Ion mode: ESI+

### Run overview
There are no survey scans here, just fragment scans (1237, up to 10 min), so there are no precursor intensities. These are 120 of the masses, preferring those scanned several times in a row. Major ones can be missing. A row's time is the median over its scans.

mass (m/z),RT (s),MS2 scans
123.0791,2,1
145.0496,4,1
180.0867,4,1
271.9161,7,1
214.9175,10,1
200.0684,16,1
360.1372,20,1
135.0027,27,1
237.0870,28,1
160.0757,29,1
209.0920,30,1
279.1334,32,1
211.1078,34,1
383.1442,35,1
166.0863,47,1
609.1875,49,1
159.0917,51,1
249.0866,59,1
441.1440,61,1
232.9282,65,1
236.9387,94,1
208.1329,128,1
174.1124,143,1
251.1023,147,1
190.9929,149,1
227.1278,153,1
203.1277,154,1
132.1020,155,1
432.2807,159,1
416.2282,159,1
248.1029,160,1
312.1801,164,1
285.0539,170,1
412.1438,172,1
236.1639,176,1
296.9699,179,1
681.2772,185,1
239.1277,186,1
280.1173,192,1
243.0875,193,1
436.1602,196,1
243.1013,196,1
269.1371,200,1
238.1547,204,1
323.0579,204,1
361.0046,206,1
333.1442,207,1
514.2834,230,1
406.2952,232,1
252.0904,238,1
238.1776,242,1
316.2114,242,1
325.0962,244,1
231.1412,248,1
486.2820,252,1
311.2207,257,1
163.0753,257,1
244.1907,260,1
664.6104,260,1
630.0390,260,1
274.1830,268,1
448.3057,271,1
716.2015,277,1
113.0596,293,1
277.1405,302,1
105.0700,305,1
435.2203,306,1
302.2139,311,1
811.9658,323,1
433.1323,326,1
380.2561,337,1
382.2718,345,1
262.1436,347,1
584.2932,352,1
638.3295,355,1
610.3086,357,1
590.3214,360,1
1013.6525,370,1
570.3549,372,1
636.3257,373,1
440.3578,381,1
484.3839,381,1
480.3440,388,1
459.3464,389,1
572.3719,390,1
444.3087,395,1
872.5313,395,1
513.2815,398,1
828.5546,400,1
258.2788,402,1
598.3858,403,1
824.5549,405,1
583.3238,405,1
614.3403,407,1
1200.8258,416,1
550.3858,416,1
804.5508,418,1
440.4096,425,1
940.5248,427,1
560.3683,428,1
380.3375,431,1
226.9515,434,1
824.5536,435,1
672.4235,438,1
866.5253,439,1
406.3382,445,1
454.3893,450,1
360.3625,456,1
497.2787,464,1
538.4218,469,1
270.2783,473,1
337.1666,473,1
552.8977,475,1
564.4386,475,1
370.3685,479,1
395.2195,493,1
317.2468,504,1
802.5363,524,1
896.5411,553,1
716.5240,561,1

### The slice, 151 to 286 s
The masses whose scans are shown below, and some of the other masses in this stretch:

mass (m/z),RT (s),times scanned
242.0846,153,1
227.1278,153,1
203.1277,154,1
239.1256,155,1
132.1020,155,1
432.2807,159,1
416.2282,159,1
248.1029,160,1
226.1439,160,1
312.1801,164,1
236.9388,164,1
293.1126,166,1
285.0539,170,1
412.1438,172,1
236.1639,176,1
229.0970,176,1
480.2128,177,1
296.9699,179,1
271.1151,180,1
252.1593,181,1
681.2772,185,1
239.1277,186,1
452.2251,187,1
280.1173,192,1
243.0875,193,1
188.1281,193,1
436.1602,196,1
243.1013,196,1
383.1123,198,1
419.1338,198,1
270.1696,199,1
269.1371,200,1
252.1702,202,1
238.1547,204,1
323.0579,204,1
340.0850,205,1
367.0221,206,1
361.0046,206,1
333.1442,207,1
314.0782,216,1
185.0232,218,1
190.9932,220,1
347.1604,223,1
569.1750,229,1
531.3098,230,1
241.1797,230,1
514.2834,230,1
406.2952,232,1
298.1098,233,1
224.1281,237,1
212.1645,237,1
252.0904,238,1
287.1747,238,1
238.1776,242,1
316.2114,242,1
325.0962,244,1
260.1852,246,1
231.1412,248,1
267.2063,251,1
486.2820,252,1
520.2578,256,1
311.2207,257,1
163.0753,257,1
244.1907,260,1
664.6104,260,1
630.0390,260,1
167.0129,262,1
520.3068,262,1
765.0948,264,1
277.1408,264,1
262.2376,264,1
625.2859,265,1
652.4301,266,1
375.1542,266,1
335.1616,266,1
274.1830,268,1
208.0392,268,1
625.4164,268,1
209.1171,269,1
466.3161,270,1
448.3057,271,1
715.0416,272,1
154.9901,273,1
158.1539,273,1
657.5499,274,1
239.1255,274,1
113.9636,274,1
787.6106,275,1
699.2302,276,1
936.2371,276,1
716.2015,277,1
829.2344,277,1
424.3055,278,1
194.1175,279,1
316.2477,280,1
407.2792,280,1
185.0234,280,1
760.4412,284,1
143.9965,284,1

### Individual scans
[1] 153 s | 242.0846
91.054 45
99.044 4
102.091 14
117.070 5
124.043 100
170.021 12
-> Tentative composition C11H16NO3S+. This ion alone may not settle the call.
Assigned peaks:
91.054 = C7H7+
99.044 = C5H7O2+
102.091 = C5H12NO+
117.070 = C9H9+
124.043 = C3H10NO2S+

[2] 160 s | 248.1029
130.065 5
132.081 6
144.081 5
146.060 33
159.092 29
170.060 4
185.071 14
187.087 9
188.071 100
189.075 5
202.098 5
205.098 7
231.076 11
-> C12H13N3O3, [M+H]+, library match (level 2). SMILES C(=O)(O)C(Cc1c[nH]c2ccccc12)NC(N)=O.
Assigned peaks:
130.065 = C9H8N+ indolylmethyl (quinolinium)
132.081 = C9H10N+ (piece *Cc1c[nH]c2ccccc12)
144.081 = C10H10N+
146.060 = C9H8NO+
159.092 = C10H11N2+ tryptophan immonium
170.060 = C11H8NO+ (loss of CH6N2O2)
185.071 = C11H9N2O+ (loss of CH5NO2)
187.087 = C11H11N2O+ (loss of CH3NO2)
188.071 = C11H10NO2+ (piece *C(Cc1c[nH]c2ccccc12)C(=O)O)
202.098 = C11H12N3O+ (loss of CH2O2)
205.098 = C11H13N2O2+ (loss of HNCO)
231.076 = C12H11N2O3+ (loss of NH3)

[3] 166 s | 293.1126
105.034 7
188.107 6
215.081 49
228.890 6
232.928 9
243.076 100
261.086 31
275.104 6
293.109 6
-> Ion C14H17N2O5+, likely [M+H]+ of C14H16N2O5; structure open.
Assigned peaks:
105.034 = C7H5O+
188.107 = C12H14NO+
215.081 = C12H11N2O2+ (loss of C2H6O3)
243.076 = C13H11N2O3+
275.104 = C14H15N2O4+ (loss of H2O)

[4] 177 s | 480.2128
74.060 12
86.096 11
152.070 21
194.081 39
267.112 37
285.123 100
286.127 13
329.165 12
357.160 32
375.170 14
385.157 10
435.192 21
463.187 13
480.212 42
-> Ion C26H30N3O6+, likely [M+H]+ of C26H29N3O6; structure open. Likely class: Tetrapyrroles and derivatives.
Assigned peaks:
74.060 = C3H8NO+
86.096 = C5H12N+
152.070 = C8H10NO2+
194.081 = C10H12NO3+
267.112 = C16H15N2O2+
285.123 = C16H17N2O3+
329.165 = C22H21N2O+
357.160 = C23H21N2O2+
375.170 = C23H23N2O3+
385.157 = C24H21N2O3+
435.192 = C25H27N2O5+ (loss of CH3NO)
463.187 = C26H27N2O6+ (loss of NH3)
480.212 = precursor
Candidates for C26H29N3O6 [M+H]+, with the chance of each:
0.11 C=CC1=C(C)C(=Cc2[nH]c(Cc3[nH]c(C=O)c(C)c3CCC(=O)O)c(CCC(=O)O)c2C)NC1=O
0.09 C=CC1=C(C)C(=O)NC1=Cc1[nH]c(Cc2[nH]c(C=O)c(C)c2CCC(=O)O)c(CCC(=O)O)c1C
0.80 something else

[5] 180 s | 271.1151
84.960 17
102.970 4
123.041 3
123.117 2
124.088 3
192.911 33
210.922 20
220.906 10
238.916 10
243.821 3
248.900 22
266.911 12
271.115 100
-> Reads as inorganic or metal-containing ion.

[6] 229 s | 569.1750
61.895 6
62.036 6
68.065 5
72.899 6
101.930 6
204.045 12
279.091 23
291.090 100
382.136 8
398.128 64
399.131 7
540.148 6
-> Ion C25H29N8O4S2+, likely [M+H]+ of C25H28N8O4S2; structure open. Likely class: Benzene and substituted derivatives.
Assigned peaks:
398.128 = C19H20N5O3S+
540.148 = C24H26N7O4S2+ (loss of CH3N)
Candidates for C25H28N8O4S2 [M+H]+, with the chance of each:
0.19 Cc1cc(C)nc(NS(=O)(=O)c2ccc(NCNc3ccc(S(=O)(=O)Nc4nc(C)cc(C)n4)cc3)cc2)n1 (in silico)
0.03 Cc1cc(NS(=O)(=O)c2ccc(NCNc3ccc(S(=O)(=O)Nc4cc(C)nc(C)n4)cc3)cc2)nc(C)n1 (in silico)
0.78 something else

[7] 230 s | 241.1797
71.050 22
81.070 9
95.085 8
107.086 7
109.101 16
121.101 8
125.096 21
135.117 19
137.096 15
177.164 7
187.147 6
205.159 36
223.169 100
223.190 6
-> Ion C14H25O3+, likely [M+H]+ of C14H24O3; structure open.
Assigned peaks:
71.050 = C4H7O+
81.070 = C6H9+
95.085 = C7H11+
107.086 = C8H11+
109.101 = C8H13+
121.101 = C9H13+
125.096 = C8H13O+
135.117 = C10H15+
137.096 = C9H13O+
177.164 = C13H21+ (loss of CH2O2 + H2O)
205.159 = C14H21O+ (loss of 2 H2O)
223.169 = C14H23O2+ (loss of H2O)

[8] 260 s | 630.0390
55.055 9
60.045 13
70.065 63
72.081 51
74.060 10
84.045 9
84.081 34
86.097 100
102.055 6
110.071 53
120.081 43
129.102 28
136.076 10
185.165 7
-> By mass alone: 136.076 C8H10NO+, 129.102 C6H13N2O+, 120.081 C8H10N+, 110.071 C5H8N3+, 102.055 C4H8NO2+, 86.097 C5H12N+, 84.081 C5H10N+, 84.045 C4H6NO+, 74.060 C3H8NO+, 72.081 C4H10N+, 70.065 C4H8N+, 60.045 C2H6NO+, 55.055 C4H7+. Formula: undetermined. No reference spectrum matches.

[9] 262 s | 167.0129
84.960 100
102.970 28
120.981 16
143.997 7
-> Reads as inorganic or metal-containing ion.

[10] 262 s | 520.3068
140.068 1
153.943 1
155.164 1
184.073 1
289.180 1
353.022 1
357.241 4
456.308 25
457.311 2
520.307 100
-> Tentative composition C27H47NNaO5S+.
Assigned peaks:
140.068 = C5H11NNaO2+
289.180 = C18H25O3+
357.241 = C21H34NaO3+
456.308 = C26H43NNaO4+ (loss of CH4OS)
520.307 = precursor
Candidates for C27H47NO5S [M+Na]+, with the chance of each:
0.14 CC(CCC(=O)NCCS(C)=O)C1CCC2C3C(O)CC4CC(O)CCC4(C)C3CC(O)C12C
0.86 something else

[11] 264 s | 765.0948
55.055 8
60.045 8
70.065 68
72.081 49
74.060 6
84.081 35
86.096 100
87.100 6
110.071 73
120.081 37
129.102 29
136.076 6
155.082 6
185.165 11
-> By mass alone: 155.082 C7H11N2O2+, 136.076 C8H10NO+, 129.102 C6H13N2O+, 120.081 C8H10N+, 110.071 C5H8N3+, 86.096 C5H12N+, 84.081 C5H10N+, 74.060 C3H8NO+, 72.081 C4H10N+, 70.065 C4H8N+, 60.045 C2H6NO+, 55.055 C4H7+. Formula: undetermined. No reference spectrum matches.

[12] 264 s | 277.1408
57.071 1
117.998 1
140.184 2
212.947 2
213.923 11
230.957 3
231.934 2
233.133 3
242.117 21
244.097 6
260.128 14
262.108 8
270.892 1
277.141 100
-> Composition C14H22NaO4+; not identified further. This ion alone may not settle the call.

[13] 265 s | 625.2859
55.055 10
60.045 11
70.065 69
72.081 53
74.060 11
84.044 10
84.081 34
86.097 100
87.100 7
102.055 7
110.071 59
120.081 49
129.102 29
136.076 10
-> By mass alone: 136.076 C8H10NO+, 129.102 C6H13N2O+, 120.081 C8H10N+, 110.071 C5H8N3+, 102.055 C4H8NO2+, 86.097 C5H12N+, 84.081 C5H10N+, 84.044 C4H6NO+, 74.060 C3H8NO+, 72.081 C4H10N+, 70.065 C4H8N+, 60.045 C2H6NO+, 55.055 C4H7+. Formula: undetermined. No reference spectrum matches.

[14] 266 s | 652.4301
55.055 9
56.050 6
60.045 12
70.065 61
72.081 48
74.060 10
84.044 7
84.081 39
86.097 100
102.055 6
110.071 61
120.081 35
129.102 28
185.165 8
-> By mass alone: 129.102 C6H13N2O+, 120.081 C8H10N+, 110.071 C5H8N3+, 102.055 C4H8NO2+, 86.097 C5H12N+, 84.081 C5H10N+, 84.044 C4H6NO+, 74.060 C3H8NO+, 72.081 C4H10N+, 70.065 C4H8N+, 60.045 C2H6NO+, 56.050 C3H6N+, 55.055 C4H7+. Formula: undetermined. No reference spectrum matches.

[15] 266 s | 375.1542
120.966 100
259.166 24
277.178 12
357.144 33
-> Neutral losses: H2O to 357.144, H3PO4 to 277.178. Formula: undetermined. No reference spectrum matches.

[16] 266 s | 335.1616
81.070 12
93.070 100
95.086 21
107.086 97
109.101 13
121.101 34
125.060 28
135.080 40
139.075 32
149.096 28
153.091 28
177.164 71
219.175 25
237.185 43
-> Tentative composition C17H23N2O5+. This ion alone may not settle the call.
Assigned peaks:
81.070 = C6H9+
93.070 = C7H9+
95.086 = C7H11+
107.086 = C8H11+
109.101 = C8H13+
121.101 = C9H13+
125.060 = C7H9O2+
135.080 = C9H11O+
139.075 = C8H11O2+
149.096 = C10H13O+
153.091 = C9H13O2+
177.164 = C13H21+
219.175 = C15H23O+

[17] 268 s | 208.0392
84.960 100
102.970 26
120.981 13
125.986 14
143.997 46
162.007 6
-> Likely calcium adduct ion: CaC7H10N3O2+.

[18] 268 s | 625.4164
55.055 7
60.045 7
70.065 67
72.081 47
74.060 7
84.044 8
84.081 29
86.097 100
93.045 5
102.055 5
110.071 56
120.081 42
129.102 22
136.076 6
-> By mass alone: 136.076 C8H10NO+, 120.081 C8H10N+, 110.071 C5H8N3+, 102.055 C4H8NO2+, 93.045 C5H5N2+, 86.097 C5H12N+, 84.081 C5H10N+, 84.044 C4H6NO+, 74.060 C3H8NO+, 72.081 C4H10N+, 70.065 C4H8N+, 60.045 C2H6NO+, 55.055 C4H7+. Candidate ion formulas, none certain: C32H57N4O8+ 0.14. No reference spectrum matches.

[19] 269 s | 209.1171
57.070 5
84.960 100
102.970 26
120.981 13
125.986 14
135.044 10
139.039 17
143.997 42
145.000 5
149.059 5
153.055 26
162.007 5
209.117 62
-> Tentative composition C12H17O3+. This ion alone may not settle the call. Much of the strong signal is not assigned to this ion.

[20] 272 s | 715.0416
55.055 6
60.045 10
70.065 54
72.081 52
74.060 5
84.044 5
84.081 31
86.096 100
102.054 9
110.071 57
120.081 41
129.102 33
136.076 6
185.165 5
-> By mass alone: 136.076 C8H10NO+, 129.102 C6H13N2O+, 120.081 C8H10N+, 110.071 C5H8N3+, 102.054 C4H8NO2+, 86.096 C5H12N+, 84.081 C5H10N+, 74.060 C3H8NO+, 72.081 C4H10N+, 70.065 C4H8N+, 60.045 C2H6NO+, 55.055 C4H7+. Formula: undetermined. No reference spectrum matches.

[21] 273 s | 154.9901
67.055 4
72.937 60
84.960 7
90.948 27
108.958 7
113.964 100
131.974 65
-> Reads as inorganic or metal-containing ion.

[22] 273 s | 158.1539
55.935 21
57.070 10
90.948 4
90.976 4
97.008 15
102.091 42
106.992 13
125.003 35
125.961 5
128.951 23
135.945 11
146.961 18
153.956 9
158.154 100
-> Ion C9H20NO+, likely [M+H]+ of C9H19NO; structure open.

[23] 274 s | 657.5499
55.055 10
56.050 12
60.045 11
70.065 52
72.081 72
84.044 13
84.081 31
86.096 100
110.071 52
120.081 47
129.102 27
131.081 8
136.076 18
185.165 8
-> By mass alone: 136.076 C8H10NO+, 131.081 C5H11N2O2+, 129.102 C6H13N2O+, 120.081 C8H10N+, 110.071 C5H8N3+, 86.096 C5H12N+, 84.081 C5H10N+, 84.044 C4H6NO+, 72.081 C4H10N+, 70.065 C4H8N+, 60.045 C2H6NO+, 56.050 C3H6N+, 55.055 C4H7+. Formula: undetermined. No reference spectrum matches.

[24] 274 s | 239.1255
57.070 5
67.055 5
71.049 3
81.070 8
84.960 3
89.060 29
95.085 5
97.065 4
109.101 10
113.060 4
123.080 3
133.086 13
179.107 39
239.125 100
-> [M+Na]+ of C11H20O4; best candidate, uncertain: Dimethyl azelate, COC(=O)CCCCCCCC(=O)OC. This ion alone may not settle the call.
Assigned peaks:
57.070 = C4H9+
67.055 = C5H7+
71.049 = C4H7O+
81.070 = C6H9+
89.060 = C4H9O2+
95.085 = C7H11+
97.065 = C6H9O+
109.101 = C8H13+
113.060 = C6H9O2+
123.080 = C8H11O+
133.086 = C6H13O3+
179.107 = C11H15O2+
239.125 = precursor

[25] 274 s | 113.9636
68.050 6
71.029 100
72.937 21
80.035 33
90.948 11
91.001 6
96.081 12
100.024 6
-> Likely iron adduct ion: FeC2H4NO+. A better scan would help confirm this.

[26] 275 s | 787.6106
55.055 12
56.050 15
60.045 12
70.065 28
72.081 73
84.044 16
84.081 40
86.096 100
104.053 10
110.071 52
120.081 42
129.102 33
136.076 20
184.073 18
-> By mass alone: 136.076 C8H10NO+, 129.102 C6H13N2O+, 120.081 C8H10N+, 110.071 C5H8N3+, 86.096 C5H12N+, 84.081 C5H10N+, 84.044 C4H6NO+, 72.081 C4H10N+, 70.065 C4H8N+, 60.045 C2H6NO+, 56.050 C3H6N+, 55.055 C4H7+. Formula: undetermined. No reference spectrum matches.

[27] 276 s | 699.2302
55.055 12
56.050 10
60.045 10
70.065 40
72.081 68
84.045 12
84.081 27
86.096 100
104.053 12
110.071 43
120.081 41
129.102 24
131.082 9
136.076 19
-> By mass alone: 136.076 C8H10NO+, 131.082 C5H11N2O2+, 120.081 C8H10N+, 110.071 C5H8N3+, 86.096 C5H12N+, 84.081 C5H10N+, 84.045 C4H6NO+, 72.081 C4H10N+, 70.065 C4H8N+, 60.045 C2H6NO+, 56.050 C3H6N+, 55.055 C4H7+. Formula: undetermined. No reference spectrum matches.

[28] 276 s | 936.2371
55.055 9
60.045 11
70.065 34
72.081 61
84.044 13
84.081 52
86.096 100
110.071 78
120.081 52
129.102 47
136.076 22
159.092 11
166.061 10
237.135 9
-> By mass alone: 159.092 C10H11N2+, 136.076 C8H10NO+, 129.102 C6H13N2O+, 120.081 C8H10N+, 110.071 C5H8N3+, 86.096 C5H12N+, 84.081 C5H10N+, 84.044 C4H6NO+, 72.081 C4H10N+, 70.065 C4H8N+, 60.045 C2H6NO+, 55.055 C4H7+. Formula: undetermined. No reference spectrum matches.

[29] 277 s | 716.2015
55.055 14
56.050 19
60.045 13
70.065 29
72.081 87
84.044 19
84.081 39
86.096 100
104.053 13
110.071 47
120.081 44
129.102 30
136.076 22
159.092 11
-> Level 4: C22H42N3O21S+.
Assigned peaks:
55.055 = C4H7+
56.050 = C3H6N+
60.045 = C2H6NO+
70.065 = C4H8N+
72.081 = C4H10N+
84.044 = C4H6NO+
84.081 = C5H10N+
86.096 = C5H12N+
104.053 = C4H10NS+
110.071 = C5H8N3+
120.081 = C8H10N+
129.102 = C6H13N2O+
136.076 = C8H10NO+
159.092 = C10H11N2+

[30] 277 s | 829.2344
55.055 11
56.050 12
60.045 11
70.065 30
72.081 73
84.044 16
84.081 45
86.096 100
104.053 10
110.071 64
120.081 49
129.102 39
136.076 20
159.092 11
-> By mass alone: 159.092 C10H11N2+, 136.076 C8H10NO+, 129.102 C6H13N2O+, 120.081 C8H10N+, 110.071 C5H8N3+, 86.096 C5H12N+, 84.081 C5H10N+, 84.044 C4H6NO+, 72.081 C4H10N+, 70.065 C4H8N+, 60.045 C2H6NO+, 56.050 C3H6N+, 55.055 C4H7+. Formula: undetermined. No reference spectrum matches.

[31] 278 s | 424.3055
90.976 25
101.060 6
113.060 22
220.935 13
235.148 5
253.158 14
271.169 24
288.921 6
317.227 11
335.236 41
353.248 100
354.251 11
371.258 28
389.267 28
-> [M+NH4]+ of C24H38O5, probably 3-alpha-7-beta-12-keto, CC(CCC(=O)O)C1CCC2C3C(O)CC4CC(O)CCC4(C)C3CC(=O)C12C. Likely class: Steroids and steroid derivatives.
Assigned peaks:
101.060 = C5H9O2+ (piece *C(C)CCC(=O)O)
113.060 = C6H9O2+
335.236 = C24H31O+
353.248 = C24H33O2+
371.258 = C24H35O3+ (loss of 2 H2O + NH3)
389.267 = C24H37O4+ (loss of H2O + NH3)
Candidates for C24H38O5 [M+NH4]+, with the chance of each:
0.75 3-alpha-7-beta-12-keto, CC(CCC(=O)O)C1CCC2C3C(O)CC4CC(O)CCC4(C)C3CC(=O)C12C
0.25 something else

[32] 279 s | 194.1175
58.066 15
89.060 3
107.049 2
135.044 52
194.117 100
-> [M]+ of C11H16NO2; best candidate, uncertain: (4-carboxyphenyl)methyl-trimethylazanium, C[N+](C)(C)Cc1ccc(C(=O)O)cc1.
Assigned peaks:
58.066 = C3H8N+
107.049 = C7H7O+ (loss of C4H9NO)
135.044 = C8H7O2+ (loss of C3H9N)
194.117 = precursor
Candidates for C11H16NO2 [M]+, with the chance of each:
0.58 (4-carboxyphenyl)methyl-trimethylazanium, C[N+](C)(C)Cc1ccc(C(=O)O)cc1
0.06 (3-carboxyphenyl)methyl-trimethylazanium, C[N+](C)(C)Cc1cccc(C(=O)O)c1
0.36 something else

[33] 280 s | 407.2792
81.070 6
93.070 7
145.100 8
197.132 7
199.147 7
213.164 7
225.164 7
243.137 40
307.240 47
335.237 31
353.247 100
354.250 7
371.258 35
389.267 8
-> Elutes with scan 31, and together they fit one molecule, C24H38O5, as [M+NH4]+ there and [M+H]+ here. [M+H]+ of C24H38O5, probably 3-alpha-7-beta-12-keto, CC(CCC(=O)O)C1CCC2C3C(O)CC4CC(O)CCC4(C)C3CC(=O)C12C. Likely class: Steroids and steroid derivatives.
Assigned peaks:
81.070 = C6H9+
93.070 = C7H9+
145.100 = C11H13+
197.132 = C15H17+
213.164 = C16H21+
335.237 = C24H31O+
353.247 = C24H33O2+ (loss of 3 H2O)
371.258 = C24H35O3+ (loss of 2 H2O)
389.267 = C24H37O4+ (loss of H2O)
Candidates for C24H38O5 [M+H]+, with the chance of each:
0.72 3-alpha-7-beta-12-keto, CC(CCC(=O)O)C1CCC2C3C(O)CC4CC(O)CCC4(C)C3CC(=O)C12C
0.28 something else

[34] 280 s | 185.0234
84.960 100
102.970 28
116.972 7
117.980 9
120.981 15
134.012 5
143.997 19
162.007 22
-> Likely calcium adduct ion: CaC5H9N2O3+.

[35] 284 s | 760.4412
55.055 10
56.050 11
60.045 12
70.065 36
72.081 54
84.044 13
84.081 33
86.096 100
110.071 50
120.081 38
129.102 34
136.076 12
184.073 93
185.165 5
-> By mass alone: 136.076 C8H10NO+, 120.081 C8H10N+, 110.071 C5H8N3+, 86.096 C5H12N+, 84.081 C5H10N+, 84.044 C4H6NO+, 72.081 C4H10N+, 70.065 C4H8N+, 60.045 C2H6NO+, 56.050 C3H6N+, 55.055 C4H7+. Formula: undetermined. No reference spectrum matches.

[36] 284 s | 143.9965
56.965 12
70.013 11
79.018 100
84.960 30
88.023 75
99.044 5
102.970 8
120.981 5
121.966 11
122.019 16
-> Reads as inorganic or metal-containing ion. A better scan would help confirm this.

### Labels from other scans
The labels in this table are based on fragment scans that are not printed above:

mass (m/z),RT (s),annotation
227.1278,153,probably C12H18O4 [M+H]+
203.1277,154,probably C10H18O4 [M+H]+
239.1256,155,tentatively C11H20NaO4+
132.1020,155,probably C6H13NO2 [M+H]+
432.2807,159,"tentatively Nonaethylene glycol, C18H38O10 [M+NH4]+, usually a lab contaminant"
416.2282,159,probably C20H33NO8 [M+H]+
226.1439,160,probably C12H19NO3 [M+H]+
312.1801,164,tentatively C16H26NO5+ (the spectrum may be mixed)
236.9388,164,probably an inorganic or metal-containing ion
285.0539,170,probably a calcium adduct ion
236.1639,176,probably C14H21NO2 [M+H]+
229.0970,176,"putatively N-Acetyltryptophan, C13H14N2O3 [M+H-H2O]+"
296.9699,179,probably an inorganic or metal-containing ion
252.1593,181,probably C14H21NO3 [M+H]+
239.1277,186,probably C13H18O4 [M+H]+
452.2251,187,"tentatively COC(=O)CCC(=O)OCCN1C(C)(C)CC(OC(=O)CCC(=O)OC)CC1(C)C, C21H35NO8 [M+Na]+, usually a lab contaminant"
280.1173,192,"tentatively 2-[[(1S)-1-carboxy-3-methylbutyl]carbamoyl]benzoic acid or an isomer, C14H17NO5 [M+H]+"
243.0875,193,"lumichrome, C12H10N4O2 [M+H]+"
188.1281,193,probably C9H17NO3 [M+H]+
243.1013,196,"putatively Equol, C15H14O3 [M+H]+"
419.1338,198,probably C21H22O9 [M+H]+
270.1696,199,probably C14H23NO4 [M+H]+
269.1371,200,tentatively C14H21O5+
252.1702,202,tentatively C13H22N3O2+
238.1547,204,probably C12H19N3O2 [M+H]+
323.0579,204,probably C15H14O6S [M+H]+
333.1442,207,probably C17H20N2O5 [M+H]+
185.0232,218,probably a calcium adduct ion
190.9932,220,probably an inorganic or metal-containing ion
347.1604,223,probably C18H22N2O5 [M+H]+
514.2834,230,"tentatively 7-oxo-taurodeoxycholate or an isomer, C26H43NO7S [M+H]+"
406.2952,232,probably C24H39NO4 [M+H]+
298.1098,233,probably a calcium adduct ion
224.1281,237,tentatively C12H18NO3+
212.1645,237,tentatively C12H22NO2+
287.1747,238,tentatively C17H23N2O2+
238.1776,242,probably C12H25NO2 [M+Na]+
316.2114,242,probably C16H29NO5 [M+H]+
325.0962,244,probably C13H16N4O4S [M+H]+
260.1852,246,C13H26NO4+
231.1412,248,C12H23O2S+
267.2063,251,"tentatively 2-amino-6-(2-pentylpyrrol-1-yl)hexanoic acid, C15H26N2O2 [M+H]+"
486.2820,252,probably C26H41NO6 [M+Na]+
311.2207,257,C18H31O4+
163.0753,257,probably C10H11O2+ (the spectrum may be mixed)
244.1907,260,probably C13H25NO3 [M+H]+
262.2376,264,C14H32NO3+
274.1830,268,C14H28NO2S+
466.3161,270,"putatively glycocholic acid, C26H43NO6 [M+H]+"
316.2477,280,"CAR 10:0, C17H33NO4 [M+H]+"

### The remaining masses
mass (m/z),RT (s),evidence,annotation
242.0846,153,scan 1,tentatively C11H16NO3S+
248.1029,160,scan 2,"putatively NC(=O)NC(Cc1c[nH]c2ccccc12)C(=O)O, C12H13N3O3 [M+H]+"
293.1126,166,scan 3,probably C14H16N2O5 [M+H]+
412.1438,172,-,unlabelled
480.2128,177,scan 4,probably C26H29N3O6 [M+H]+
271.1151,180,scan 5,probably an inorganic or metal-containing ion
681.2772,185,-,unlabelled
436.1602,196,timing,probably [M+NH4]+ of the molecule that gives 419.1338 (C21H22O9)
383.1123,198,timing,probably [M+H-2H2O]+ of the molecule that gives 419.1338 (C21H22O9)
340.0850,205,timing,probably [M+NH4]+ of the molecule that gives 323.0579 (C15H14O6S)
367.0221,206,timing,probably [M+2Na-H]+ of the molecule that gives 323.0579 (C15H14O6S)
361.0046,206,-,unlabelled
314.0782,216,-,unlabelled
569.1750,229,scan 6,probably C25H28N8O4S2 [M+H]+
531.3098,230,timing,probably [M+NH4]+ of the molecule that gives 514.2834 (tentatively 7-oxo-taurodeoxycholate or an isomer)
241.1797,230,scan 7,probably C14H24O3 [M+H]+
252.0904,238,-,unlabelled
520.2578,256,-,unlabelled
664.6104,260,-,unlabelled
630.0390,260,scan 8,unlabelled
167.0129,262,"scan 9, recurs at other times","probably an inorganic or metal-containing ion (perhaps background, or a peak's tail)"
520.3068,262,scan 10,tentatively C27H47NNaO5S+
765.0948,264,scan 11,unlabelled
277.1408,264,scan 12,probably C14H22NaO4+
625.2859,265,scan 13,unlabelled
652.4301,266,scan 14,unlabelled
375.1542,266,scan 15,unlabelled
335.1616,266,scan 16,tentatively C17H23N2O5+
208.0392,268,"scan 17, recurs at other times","probably a calcium adduct ion (perhaps background, or a peak's tail)"
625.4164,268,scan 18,unlabelled
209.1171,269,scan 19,tentatively C12H17O3+ (the spectrum may be mixed)
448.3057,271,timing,probably [M+H-H2O]+ of the molecule that gives 466.3161 (putatively glycocholic acid)
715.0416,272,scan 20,unlabelled
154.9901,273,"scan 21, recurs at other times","probably an inorganic or metal-containing ion (perhaps background, or a peak's tail)"
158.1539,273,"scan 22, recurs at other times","probably C9H19NO [M+H]+ (perhaps background, or a peak's tail)"
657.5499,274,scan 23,unlabelled
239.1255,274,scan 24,"tentatively Dimethyl azelate, C11H20O4 [M+Na]+"
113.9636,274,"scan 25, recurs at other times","probably an iron adduct ion (perhaps background, or a peak's tail)"
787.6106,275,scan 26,unlabelled
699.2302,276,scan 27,unlabelled
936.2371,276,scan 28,unlabelled
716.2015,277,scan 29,C22H42N3O21S+
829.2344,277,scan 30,unlabelled
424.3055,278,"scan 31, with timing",probably [M+NH4]+ of the molecule that gives 407.2792 (likely 3-alpha-7-beta-12-keto)
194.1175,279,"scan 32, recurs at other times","tentatively (4-carboxyphenyl)methyl-trimethylazanium, C11H16NO2 [M]+, usually a lab contaminant (perhaps background, or a peak's tail)"
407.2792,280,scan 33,"likely 3-alpha-7-beta-12-keto, C24H38O5 [M+H]+"
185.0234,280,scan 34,probably a calcium adduct ion
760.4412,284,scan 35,unlabelled
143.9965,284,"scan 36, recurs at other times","probably an inorganic or metal-containing ion (perhaps background, or a peak's tail)"

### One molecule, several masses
- At 198 s, 3 masses probably come from one molecule, C21H22O9: 419.1338 [M+H]+, 436.1602 [M+NH4]+ and 383.1123 [M+H-2H2O]+.
- At 204 s, 3 masses probably come from one molecule, C15H14O6S: 323.0579 [M+H]+, 340.0850 [M+NH4]+ and 367.0221 [M+2Na-H]+.
- At 230 s, 2 masses probably come from one molecule, tentatively 7-oxo-taurodeoxycholate or an isomer (C26H43NO7S): 514.2834 [M+H]+ and 531.3098 [M+NH4]+.
- At 270 s, 2 masses probably come from one molecule, putatively glycocholic acid (C26H43NO6): 466.3161 [M+H]+ and 448.3057 [M+H-H2O]+.
- At 280 s, 2 masses probably come from one molecule, likely 3-alpha-7-beta-12-keto (C24H38O5): 407.2792 [M+H]+ and 424.3055 [M+NH4]+.